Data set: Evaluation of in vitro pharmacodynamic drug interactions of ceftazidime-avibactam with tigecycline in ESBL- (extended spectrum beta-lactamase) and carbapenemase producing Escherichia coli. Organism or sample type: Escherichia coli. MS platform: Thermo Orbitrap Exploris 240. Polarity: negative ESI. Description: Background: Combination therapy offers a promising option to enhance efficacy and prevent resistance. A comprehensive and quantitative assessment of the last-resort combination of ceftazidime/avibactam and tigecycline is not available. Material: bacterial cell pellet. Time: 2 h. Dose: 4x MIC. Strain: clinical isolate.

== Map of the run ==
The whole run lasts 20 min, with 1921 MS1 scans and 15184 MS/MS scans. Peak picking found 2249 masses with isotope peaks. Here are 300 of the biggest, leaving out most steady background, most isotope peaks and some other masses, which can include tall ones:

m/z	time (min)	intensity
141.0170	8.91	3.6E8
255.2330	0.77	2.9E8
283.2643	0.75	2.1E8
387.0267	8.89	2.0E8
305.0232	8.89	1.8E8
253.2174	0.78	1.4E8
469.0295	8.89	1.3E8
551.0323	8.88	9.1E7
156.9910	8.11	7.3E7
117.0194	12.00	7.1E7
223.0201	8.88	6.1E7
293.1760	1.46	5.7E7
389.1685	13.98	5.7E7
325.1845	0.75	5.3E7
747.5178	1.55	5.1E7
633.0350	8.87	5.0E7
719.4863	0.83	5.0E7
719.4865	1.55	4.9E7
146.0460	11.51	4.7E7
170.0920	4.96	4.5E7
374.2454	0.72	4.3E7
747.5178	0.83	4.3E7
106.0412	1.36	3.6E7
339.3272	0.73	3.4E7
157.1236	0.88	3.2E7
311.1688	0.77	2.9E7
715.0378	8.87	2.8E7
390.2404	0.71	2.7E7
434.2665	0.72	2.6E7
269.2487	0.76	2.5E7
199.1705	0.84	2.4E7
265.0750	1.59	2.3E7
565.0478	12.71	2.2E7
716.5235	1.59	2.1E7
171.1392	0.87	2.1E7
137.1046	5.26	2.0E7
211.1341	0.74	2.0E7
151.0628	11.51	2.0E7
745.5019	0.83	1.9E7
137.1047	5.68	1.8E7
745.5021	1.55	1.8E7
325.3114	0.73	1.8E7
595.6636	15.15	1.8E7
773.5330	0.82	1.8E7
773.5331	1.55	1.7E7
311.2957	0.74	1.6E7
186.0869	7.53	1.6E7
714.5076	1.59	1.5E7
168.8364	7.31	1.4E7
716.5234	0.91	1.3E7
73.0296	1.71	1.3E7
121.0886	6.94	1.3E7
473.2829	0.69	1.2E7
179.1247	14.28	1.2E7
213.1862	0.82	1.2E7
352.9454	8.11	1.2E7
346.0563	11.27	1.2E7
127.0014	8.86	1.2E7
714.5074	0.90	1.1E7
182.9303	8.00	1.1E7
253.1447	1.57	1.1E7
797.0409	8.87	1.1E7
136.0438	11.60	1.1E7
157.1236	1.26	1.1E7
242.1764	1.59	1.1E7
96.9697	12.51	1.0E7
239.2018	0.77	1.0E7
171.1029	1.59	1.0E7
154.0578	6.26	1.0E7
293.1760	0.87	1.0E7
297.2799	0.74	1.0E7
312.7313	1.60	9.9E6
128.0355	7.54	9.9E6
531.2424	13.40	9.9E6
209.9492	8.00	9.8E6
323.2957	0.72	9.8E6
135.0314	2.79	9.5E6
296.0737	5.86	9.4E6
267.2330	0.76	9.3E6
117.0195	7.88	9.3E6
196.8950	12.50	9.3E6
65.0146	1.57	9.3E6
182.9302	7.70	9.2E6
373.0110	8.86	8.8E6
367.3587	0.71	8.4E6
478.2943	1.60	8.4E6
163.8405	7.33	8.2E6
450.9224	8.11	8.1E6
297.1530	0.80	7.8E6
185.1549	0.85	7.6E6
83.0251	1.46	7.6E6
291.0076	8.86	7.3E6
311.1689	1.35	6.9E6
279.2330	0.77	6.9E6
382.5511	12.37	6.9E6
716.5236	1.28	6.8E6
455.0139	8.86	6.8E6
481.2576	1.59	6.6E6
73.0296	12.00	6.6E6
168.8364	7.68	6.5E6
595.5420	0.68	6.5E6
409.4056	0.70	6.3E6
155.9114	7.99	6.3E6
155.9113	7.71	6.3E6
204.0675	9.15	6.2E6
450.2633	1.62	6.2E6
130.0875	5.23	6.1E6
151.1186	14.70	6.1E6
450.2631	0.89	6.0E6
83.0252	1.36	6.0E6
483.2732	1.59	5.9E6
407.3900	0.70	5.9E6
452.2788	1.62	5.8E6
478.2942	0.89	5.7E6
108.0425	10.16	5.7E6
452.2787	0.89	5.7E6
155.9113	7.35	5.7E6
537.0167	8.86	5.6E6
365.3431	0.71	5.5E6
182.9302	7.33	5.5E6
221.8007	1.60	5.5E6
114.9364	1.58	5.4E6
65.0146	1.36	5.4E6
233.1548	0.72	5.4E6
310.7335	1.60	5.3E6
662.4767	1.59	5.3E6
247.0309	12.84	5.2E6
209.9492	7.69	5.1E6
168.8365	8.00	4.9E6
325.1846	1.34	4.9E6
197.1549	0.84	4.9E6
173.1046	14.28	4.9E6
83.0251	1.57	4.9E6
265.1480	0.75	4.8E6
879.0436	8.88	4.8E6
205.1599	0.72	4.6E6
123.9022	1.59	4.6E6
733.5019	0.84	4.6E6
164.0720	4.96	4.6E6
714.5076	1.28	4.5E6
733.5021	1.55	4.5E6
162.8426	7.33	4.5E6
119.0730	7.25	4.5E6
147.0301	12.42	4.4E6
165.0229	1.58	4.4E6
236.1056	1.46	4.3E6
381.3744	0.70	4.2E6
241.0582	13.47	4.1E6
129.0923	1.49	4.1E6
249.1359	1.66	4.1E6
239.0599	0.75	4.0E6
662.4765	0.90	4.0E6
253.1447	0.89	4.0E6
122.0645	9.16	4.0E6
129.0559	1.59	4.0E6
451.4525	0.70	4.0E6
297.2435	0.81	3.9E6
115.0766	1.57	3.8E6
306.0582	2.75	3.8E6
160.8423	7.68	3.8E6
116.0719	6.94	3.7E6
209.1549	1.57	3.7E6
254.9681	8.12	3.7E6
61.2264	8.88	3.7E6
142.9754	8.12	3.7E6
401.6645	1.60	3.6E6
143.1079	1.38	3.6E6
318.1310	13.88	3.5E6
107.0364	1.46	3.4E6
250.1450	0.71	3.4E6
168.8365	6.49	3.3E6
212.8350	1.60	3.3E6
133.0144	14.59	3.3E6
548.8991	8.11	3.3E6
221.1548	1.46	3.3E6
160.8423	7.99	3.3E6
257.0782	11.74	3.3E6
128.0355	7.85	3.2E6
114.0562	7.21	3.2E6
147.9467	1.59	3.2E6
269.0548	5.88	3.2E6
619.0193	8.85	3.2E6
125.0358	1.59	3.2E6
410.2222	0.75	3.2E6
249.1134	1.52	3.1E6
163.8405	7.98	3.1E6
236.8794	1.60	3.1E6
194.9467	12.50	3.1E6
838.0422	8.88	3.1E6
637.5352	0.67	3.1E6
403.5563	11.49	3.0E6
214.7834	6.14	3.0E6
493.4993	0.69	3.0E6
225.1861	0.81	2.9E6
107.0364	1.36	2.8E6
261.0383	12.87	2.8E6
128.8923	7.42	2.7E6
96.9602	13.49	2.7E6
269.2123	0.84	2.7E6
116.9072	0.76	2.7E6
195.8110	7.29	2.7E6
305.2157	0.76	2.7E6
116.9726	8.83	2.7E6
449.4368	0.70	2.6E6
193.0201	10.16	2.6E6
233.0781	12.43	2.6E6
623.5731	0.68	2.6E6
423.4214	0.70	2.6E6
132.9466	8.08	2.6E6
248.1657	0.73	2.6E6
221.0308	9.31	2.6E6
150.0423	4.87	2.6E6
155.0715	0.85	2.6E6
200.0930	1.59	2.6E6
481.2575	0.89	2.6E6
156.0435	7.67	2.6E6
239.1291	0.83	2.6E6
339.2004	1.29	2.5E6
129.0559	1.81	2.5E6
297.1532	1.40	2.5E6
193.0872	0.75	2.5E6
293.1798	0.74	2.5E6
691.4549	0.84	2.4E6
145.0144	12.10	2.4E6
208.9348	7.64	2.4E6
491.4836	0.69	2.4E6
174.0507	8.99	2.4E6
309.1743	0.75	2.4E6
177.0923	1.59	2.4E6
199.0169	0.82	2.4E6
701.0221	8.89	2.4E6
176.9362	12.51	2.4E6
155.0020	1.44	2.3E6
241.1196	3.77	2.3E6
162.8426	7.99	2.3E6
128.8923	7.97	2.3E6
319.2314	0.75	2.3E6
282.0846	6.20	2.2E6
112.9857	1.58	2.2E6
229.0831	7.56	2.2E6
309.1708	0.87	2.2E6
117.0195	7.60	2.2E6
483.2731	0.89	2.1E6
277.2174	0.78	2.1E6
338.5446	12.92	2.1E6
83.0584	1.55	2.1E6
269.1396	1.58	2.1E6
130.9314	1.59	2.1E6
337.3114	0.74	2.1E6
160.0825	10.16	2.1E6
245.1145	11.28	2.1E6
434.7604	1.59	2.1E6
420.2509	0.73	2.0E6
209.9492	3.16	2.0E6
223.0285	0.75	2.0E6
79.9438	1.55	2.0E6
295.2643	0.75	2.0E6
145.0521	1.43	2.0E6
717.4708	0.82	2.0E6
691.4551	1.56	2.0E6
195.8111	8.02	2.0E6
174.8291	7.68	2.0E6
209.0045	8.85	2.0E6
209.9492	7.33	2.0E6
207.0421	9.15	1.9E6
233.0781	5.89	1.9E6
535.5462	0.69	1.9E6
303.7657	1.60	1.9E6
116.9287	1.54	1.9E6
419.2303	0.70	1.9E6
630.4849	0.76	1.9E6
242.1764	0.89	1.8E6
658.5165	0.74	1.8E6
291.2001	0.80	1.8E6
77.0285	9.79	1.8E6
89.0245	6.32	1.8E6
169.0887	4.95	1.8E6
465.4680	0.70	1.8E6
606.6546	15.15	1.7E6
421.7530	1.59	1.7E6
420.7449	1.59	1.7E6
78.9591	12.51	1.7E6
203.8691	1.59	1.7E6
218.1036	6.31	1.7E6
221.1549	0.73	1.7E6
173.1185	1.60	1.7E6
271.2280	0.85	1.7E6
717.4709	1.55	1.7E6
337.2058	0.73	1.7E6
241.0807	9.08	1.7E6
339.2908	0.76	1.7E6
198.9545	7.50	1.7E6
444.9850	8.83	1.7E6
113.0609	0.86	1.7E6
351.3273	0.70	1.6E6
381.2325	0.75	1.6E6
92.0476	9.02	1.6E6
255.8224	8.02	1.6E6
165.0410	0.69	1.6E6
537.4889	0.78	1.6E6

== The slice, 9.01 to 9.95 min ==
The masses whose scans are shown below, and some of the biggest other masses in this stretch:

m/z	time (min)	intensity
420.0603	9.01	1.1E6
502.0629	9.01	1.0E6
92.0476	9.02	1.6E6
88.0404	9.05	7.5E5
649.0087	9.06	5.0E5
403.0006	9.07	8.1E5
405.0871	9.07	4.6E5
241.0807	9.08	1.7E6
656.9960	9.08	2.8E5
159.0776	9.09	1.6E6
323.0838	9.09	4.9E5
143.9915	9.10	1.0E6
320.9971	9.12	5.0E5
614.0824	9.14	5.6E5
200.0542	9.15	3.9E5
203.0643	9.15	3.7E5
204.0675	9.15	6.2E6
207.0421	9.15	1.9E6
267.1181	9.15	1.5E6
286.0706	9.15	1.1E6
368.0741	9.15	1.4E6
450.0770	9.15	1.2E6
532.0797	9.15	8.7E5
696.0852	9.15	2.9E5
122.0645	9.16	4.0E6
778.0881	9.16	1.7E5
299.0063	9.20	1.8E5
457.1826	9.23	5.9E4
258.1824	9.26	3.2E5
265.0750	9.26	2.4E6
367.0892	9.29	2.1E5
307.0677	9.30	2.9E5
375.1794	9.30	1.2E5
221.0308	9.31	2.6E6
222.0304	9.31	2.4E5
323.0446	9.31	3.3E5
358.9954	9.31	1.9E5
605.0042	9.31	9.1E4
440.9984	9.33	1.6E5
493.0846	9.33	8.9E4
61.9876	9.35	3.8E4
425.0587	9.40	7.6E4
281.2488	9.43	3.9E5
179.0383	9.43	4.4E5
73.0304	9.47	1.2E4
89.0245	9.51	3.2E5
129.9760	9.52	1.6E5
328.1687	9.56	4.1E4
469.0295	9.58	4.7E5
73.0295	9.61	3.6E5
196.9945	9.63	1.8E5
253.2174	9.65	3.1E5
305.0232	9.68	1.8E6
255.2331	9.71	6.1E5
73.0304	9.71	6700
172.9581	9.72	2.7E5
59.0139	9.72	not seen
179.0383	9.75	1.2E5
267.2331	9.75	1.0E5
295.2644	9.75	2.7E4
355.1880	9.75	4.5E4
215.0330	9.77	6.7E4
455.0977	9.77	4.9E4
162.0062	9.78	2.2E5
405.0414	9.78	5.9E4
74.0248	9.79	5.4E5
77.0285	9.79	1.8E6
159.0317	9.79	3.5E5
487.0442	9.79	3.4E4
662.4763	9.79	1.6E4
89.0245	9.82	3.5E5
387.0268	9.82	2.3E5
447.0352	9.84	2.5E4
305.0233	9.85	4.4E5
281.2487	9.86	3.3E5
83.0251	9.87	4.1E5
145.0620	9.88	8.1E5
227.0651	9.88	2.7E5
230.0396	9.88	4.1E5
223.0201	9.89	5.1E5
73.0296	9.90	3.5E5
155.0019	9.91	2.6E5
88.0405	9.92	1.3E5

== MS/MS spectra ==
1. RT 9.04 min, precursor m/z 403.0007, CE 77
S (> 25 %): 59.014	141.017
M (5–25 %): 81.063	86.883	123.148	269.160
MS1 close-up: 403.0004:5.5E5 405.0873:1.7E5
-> Probably not a sample metabolite as such: salt cluster ion, C8H15O12PNa3-.

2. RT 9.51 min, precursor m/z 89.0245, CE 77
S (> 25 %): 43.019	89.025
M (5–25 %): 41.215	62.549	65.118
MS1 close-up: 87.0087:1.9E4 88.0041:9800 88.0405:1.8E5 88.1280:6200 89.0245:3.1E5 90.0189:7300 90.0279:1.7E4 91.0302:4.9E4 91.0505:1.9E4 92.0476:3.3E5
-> Ion formula C3H5O3-; adduct and structure open. A better scan would help confirm this.
Fragment ions: 89.025 C3H5O3- (precursor); 43.019 C2H3O- (loss of CH2O2)

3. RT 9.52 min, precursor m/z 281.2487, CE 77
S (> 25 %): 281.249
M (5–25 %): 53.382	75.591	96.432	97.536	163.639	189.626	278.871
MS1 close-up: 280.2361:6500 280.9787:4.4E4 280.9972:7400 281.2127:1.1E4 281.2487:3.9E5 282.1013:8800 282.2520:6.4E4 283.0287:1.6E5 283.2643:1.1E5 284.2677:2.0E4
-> Best ion formula, uncertain: C18H33O2-. A better scan would help confirm this.

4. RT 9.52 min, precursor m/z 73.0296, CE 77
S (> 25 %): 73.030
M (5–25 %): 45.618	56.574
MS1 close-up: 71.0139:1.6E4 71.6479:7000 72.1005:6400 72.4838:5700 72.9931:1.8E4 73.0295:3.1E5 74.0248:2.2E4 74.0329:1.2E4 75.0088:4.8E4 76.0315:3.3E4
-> Best ion formula, uncertain: C3H5O2-. A better scan would help confirm this.

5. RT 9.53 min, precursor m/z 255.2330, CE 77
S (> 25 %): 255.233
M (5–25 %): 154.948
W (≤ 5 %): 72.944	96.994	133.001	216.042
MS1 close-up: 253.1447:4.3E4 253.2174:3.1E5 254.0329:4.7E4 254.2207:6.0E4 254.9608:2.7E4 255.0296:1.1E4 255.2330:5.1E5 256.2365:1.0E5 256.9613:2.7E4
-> Best ion formula, uncertain: C16H31O2-.

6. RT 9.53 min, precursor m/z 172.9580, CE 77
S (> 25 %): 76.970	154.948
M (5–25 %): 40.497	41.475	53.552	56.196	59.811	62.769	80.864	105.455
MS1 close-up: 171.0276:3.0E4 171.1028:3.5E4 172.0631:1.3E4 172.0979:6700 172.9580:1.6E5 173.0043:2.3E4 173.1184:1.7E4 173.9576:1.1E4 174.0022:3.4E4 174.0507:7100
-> Best ion formula, uncertain: C2H5O5S2-. A better scan would help confirm this.
Fragment ions: 154.948 C2H3O4S2- (loss of H2O); 76.970 CHO2S- (loss of CH4O3S)

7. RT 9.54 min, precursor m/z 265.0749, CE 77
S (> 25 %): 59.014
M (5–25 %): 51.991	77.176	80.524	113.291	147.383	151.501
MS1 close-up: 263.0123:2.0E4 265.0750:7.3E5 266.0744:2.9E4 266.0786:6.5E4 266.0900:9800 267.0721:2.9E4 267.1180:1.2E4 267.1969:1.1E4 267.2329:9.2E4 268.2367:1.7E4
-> Best ion formula, uncertain: C10H17O6S-. A better scan would help confirm this. Much of the strong signal is not assigned to this ion.

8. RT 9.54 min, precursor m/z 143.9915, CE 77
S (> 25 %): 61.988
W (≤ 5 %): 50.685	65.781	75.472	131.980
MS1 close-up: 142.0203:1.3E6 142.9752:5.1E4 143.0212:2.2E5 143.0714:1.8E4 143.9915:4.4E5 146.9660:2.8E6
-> Probably not a sample metabolite as such: salt cluster ion, C2H3NO5Na-. A better scan would help confirm this.

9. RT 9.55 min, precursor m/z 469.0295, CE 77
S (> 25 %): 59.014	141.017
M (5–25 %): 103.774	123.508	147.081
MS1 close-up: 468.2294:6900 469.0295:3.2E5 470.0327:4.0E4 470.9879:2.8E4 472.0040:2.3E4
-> Probably not a sample metabolite as such: salt cluster ion, C12H18O12Na5-. A better scan would help confirm this.

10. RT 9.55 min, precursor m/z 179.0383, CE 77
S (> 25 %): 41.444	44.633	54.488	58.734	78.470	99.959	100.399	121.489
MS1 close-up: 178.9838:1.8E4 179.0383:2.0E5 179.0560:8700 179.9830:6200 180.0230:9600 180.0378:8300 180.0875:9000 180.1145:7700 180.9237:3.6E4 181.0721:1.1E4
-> Best ion formula, uncertain: C6H11O4S-. A better scan would help confirm this. Much of the strong signal is not assigned to this ion.

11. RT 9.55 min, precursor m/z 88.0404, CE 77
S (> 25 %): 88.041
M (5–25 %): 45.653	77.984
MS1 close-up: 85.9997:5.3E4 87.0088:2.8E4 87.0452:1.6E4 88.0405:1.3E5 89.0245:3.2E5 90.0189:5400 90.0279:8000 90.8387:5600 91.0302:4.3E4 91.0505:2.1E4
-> Ion formula C3H6NO2-; adduct and structure open. A better scan would help confirm this.

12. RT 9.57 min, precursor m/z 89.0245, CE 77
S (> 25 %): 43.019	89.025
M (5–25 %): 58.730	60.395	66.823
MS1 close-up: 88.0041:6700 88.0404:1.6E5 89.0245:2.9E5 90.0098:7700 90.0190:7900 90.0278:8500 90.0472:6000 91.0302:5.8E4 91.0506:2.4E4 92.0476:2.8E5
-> Ion formula C3H5O3-; adduct and structure open. A better scan would help confirm this.
Fragment ions: 89.025 C3H5O3- (precursor); 43.019 C2H3O- (loss of CH2O2)

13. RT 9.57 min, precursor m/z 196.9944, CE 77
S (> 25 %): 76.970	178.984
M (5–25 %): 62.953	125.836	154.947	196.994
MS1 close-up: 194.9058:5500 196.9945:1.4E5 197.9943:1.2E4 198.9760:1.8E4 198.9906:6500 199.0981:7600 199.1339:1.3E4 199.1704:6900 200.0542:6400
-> Reads as inorganic or metal-containing ion. A better scan would help confirm this.

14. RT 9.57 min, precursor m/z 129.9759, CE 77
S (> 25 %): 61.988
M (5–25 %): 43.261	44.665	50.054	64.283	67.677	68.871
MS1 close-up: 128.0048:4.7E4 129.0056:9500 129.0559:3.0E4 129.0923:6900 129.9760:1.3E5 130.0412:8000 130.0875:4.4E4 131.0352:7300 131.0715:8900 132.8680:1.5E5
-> Probably not a sample metabolite as such: salt cluster ion, CHNO5Na-. A better scan would help confirm this.

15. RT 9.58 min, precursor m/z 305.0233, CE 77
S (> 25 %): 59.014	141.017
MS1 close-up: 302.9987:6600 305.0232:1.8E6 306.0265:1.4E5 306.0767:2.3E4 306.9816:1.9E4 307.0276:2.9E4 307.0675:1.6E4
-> Probably not a sample metabolite as such: salt cluster ion, C8H12O8Na3-.

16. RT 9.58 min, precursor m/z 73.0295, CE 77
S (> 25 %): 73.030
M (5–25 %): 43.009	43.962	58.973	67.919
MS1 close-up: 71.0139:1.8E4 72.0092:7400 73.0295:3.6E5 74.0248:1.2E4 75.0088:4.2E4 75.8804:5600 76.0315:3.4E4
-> Ion formula C3H5O2-; adduct and structure open.

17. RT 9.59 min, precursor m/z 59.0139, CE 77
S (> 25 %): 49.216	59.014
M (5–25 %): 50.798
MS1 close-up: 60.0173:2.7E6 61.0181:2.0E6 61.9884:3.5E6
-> Ion formula C2H3O2-; adduct and structure open. A better scan would help confirm this.

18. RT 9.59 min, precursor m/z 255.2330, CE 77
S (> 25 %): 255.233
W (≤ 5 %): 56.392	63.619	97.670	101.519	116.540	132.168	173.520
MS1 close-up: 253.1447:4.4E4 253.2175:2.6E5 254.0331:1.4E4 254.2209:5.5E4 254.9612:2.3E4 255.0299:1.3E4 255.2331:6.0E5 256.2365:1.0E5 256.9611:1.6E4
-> Best ion formula, uncertain: C16H31O2-. A better scan would help confirm this.

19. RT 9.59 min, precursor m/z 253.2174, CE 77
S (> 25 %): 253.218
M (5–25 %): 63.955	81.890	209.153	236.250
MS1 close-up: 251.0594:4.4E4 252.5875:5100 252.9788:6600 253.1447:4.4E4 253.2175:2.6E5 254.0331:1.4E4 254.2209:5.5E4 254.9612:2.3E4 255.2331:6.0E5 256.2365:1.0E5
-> Likely formula C16H30O2 ([M-H]-, ion C16H29O2-).

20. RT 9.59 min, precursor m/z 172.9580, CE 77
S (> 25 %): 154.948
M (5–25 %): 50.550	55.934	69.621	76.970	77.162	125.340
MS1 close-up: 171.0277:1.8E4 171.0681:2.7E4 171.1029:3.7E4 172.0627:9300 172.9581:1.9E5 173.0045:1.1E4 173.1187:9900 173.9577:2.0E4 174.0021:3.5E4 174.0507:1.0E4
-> Best ion formula, uncertain: C2H5O5S2-. A better scan would help confirm this.
Fragment ions: 154.948 C2H3O4S2- (loss of H2O); 76.970 CHO2S- (loss of CH4O3S)

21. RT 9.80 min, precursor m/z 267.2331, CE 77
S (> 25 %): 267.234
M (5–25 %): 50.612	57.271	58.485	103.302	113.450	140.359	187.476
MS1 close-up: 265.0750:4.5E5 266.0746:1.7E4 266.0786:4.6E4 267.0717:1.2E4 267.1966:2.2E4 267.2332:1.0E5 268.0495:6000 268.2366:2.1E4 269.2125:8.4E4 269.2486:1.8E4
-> Best ion formula, uncertain: C17H31O2-. A better scan would help confirm this. Much of the strong signal is not assigned to this ion.

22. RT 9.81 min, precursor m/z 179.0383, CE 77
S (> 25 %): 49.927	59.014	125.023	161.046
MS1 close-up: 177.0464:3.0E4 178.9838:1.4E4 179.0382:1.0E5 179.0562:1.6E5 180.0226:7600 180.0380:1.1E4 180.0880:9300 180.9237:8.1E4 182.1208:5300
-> Ion formula C6H11O4S-; adduct and structure open. A better scan would help confirm this. Much of the strong signal is not assigned to this ion. The spectrum may be mixed.

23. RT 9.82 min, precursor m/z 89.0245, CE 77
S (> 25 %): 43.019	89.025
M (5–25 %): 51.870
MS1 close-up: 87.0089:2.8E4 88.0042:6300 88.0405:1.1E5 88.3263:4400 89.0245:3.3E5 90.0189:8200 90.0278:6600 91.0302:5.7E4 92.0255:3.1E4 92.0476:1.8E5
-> Ion formula C3H5O3-; adduct and structure open. A better scan would help confirm this.
Fragment ions: 89.025 C3H5O3- (precursor); 43.019 C2H3O- (loss of CH2O2)

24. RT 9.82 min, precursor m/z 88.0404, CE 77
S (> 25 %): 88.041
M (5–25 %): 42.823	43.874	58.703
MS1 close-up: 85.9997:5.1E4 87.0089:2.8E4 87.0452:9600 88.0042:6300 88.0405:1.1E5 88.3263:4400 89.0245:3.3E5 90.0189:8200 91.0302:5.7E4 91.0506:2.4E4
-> Ion formula C3H6NO2-; adduct and structure open. A better scan would help confirm this.

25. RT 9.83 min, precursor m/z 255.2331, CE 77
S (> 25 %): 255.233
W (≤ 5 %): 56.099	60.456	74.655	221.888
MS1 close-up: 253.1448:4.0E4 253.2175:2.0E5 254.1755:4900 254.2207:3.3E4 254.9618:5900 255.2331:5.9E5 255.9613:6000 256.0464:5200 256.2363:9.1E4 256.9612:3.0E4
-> Best ion formula, uncertain: C16H31O2-. A better scan would help confirm this.

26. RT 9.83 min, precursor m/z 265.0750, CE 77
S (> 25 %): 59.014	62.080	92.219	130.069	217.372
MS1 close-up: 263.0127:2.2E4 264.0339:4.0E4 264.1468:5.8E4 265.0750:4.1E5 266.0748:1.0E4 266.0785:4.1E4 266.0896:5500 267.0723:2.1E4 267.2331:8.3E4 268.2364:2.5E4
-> Best ion formula, uncertain: C10H17O6S-. A better scan would help confirm this. Much of the strong signal is not assigned to this ion.

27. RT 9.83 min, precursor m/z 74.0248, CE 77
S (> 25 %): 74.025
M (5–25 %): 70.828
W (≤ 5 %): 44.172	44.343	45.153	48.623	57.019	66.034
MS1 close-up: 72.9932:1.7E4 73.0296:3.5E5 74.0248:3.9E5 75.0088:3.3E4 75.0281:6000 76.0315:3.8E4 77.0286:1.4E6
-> Best ion formula, uncertain: C2H4NO2-. May be an in-source fragment.

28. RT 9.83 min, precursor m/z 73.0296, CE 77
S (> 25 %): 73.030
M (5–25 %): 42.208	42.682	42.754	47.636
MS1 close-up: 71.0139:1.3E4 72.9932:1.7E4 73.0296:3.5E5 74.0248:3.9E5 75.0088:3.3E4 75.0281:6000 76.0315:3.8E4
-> Ion formula C3H5O2-; adduct and structure open. A better scan would help confirm this.

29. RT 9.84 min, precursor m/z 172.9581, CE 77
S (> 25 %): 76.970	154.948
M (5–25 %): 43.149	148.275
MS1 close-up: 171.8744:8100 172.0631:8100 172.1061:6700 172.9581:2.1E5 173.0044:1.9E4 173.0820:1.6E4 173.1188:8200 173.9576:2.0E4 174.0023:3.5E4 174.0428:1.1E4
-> Ion formula C2H5O5S2-; adduct and structure open. A better scan would help confirm this.
Fragment ions: 154.948 C2H3O4S2- (loss of H2O); 76.970 CHO2S- (loss of CH4O3S)

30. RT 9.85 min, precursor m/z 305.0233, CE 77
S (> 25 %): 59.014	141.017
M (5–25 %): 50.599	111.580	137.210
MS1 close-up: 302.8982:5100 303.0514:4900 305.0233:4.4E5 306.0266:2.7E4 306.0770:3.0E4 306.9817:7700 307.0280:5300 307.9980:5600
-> Probably not a sample metabolite as such: salt cluster ion, C8H12O8Na3-.

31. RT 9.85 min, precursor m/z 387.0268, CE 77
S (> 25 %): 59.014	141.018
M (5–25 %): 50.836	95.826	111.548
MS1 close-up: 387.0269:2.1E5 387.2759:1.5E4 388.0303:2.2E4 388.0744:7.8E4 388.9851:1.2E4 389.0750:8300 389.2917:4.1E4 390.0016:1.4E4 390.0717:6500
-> Probably not a sample metabolite as such: salt cluster ion, C10H15O10Na4-.

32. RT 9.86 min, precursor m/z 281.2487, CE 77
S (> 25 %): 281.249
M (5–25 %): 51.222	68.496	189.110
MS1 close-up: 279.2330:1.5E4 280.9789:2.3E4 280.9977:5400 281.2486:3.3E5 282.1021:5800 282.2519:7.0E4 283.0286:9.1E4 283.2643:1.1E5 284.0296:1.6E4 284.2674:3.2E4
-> Best ion formula, uncertain: C18H33O2-. A better scan would help confirm this.

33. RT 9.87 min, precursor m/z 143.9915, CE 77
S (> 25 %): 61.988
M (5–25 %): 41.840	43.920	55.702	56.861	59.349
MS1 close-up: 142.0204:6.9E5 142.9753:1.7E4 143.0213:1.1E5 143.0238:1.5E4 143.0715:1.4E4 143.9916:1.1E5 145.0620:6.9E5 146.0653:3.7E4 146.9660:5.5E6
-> Probably not a sample metabolite as such: salt cluster ion, C2H3NO5Na-. A better scan would help confirm this.

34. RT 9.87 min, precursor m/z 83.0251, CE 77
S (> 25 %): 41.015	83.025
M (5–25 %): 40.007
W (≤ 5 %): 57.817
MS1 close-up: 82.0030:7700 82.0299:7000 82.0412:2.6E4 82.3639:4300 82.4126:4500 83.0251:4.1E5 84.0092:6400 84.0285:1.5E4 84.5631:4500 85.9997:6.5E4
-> Likely formula C3H4N2O ([M-H]-, ion C3H3N2O-).
Ranked candidates for C3H4N2O [M-H]-: N-cyanoacetamide, CC(=O)NC#N: 0.45; not listed: 0.55

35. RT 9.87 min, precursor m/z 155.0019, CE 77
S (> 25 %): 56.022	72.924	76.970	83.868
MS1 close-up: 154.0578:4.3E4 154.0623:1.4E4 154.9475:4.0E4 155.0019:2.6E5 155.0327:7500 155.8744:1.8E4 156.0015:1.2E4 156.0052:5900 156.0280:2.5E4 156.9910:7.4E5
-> Best ion formula, uncertain: C3H7O5S-. A better scan would help confirm this.

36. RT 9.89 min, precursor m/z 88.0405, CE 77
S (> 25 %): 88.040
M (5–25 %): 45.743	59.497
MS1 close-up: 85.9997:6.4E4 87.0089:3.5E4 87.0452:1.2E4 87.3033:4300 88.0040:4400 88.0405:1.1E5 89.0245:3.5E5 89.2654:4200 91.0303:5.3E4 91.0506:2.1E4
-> Ion formula C3H6NO2-; adduct and structure open. A better scan would help confirm this.

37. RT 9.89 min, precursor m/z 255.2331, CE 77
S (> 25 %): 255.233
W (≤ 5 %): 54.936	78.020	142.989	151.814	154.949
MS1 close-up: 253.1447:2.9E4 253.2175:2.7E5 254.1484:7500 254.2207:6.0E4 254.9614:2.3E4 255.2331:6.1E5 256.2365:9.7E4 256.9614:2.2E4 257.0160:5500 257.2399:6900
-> Ion formula C16H31O2-; adduct and structure open.

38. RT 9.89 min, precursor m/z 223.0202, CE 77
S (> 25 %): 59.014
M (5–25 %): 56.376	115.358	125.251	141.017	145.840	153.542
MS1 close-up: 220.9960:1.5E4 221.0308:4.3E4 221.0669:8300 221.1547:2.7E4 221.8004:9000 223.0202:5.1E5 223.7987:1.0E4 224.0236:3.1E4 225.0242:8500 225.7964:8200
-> Probably not a sample metabolite as such: salt cluster ion, C6H9O6Na2-. A better scan would help confirm this.

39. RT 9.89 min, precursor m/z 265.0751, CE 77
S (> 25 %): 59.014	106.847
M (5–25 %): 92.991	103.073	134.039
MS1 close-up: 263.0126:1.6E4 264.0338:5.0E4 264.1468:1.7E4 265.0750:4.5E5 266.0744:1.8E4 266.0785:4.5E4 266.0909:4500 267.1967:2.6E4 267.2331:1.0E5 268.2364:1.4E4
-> Best ion formula, uncertain: C10H17O6S-. A better scan would help confirm this.
Fragment ions: 59.014 C2H3O2-

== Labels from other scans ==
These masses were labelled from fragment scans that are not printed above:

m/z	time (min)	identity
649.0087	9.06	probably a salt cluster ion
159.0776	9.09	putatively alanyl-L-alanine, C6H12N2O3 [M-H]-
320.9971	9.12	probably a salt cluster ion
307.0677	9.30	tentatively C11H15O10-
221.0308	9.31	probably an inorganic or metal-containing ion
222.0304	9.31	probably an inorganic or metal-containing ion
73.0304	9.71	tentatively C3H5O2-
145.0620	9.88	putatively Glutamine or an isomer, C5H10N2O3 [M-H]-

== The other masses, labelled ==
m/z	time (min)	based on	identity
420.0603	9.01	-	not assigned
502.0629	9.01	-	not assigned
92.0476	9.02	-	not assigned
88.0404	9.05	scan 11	probably C3H6NO2-
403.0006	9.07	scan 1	probably a salt cluster ion
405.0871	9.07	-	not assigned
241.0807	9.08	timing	probably [M-H+CH3COONa]- of the molecule that gives 159.0776 (putatively alanyl-L-alanine)
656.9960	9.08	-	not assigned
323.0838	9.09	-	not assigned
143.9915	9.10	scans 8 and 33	probably a salt cluster ion
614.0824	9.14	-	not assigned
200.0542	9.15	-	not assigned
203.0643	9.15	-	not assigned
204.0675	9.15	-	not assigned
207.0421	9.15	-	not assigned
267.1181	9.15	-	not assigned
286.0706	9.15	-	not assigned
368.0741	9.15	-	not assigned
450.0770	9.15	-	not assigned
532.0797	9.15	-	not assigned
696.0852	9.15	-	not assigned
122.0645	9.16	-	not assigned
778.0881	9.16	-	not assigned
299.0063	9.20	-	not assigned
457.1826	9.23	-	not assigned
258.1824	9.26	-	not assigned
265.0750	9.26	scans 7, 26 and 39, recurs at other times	tentatively C10H17O6S- (the spectrum may be mixed) (perhaps background, or a peak's tail)
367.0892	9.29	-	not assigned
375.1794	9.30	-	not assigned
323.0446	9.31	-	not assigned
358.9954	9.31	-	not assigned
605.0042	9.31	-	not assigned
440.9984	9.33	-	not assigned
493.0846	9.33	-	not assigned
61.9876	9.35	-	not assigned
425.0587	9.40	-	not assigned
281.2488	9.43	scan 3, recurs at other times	tentatively C18H33O2- (perhaps background, or a peak's tail)
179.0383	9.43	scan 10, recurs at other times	tentatively C6H11O4S- (the spectrum may be mixed) (perhaps background, or a peak's tail)
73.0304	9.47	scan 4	tentatively C3H5O2-
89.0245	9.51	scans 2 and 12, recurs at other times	probably C3H5O3- (perhaps background, or a peak's tail)
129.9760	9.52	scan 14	probably a salt cluster ion
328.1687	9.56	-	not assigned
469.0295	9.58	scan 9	probably a salt cluster ion
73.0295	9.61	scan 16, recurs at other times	probably C3H5O2- (perhaps background, or a peak's tail)
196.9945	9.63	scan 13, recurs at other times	probably an inorganic or metal-containing ion (perhaps background, or a peak's tail)
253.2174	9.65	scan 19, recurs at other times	probably C16H30O2 [M-H]- (perhaps background, or a peak's tail)
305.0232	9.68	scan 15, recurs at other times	probably a salt cluster ion (perhaps background, or a peak's tail)
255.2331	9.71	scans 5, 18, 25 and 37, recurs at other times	tentatively C16H31O2- (perhaps background, or a peak's tail)
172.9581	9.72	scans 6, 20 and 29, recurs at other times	tentatively C2H5O5S2- (perhaps background, or a peak's tail)
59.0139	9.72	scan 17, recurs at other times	probably C2H3O2- (not in the survey scan, so doubtful) (perhaps background, or a peak's tail)
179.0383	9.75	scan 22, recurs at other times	probably C6H11O4S- (the spectrum may be mixed) (perhaps background, or a peak's tail)
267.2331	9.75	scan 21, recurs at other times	tentatively C17H31O2- (the spectrum may be mixed) (perhaps background, or a peak's tail)
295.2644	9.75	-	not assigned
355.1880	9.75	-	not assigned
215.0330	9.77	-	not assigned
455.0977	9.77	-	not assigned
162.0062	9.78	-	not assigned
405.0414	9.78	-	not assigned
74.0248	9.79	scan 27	tentatively C2H4NO2-
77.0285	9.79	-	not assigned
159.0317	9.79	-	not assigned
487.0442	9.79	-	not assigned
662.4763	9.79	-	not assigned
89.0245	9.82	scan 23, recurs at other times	probably C3H5O3- (perhaps background, or a peak's tail)
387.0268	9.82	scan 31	probably a salt cluster ion
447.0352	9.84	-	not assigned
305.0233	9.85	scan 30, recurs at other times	probably a salt cluster ion (perhaps background, or a peak's tail)
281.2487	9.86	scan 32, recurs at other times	tentatively C18H33O2- (perhaps background, or a peak's tail)
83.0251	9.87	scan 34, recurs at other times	probably C3H4N2O [M-H]- (perhaps background, or a peak's tail)
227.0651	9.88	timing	probably [M-H+CH3COONa]- of the molecule that gives 145.0620 (putatively Glutamine or an isomer)
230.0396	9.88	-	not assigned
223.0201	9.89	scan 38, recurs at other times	probably a salt cluster ion (perhaps background, or a peak's tail)
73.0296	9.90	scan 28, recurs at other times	probably C3H5O2- (perhaps background, or a peak's tail)
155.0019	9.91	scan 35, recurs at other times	tentatively C3H7O5S- (perhaps background, or a peak's tail)
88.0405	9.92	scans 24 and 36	probably C3H6NO2-

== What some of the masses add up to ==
- At 9.09 min, 2 masses probably come from one molecule, putatively alanyl-L-alanine (C6H12N2O3): 159.0776 [M-H]- and 241.0807 [M-H+CH3COONa]-.
- At 9.88 min, 2 masses probably come from one molecule, putatively Glutamine or an isomer (C5H10N2O3): 145.0620 [M-H]- and 227.0651 [M-H+CH3COONa]-.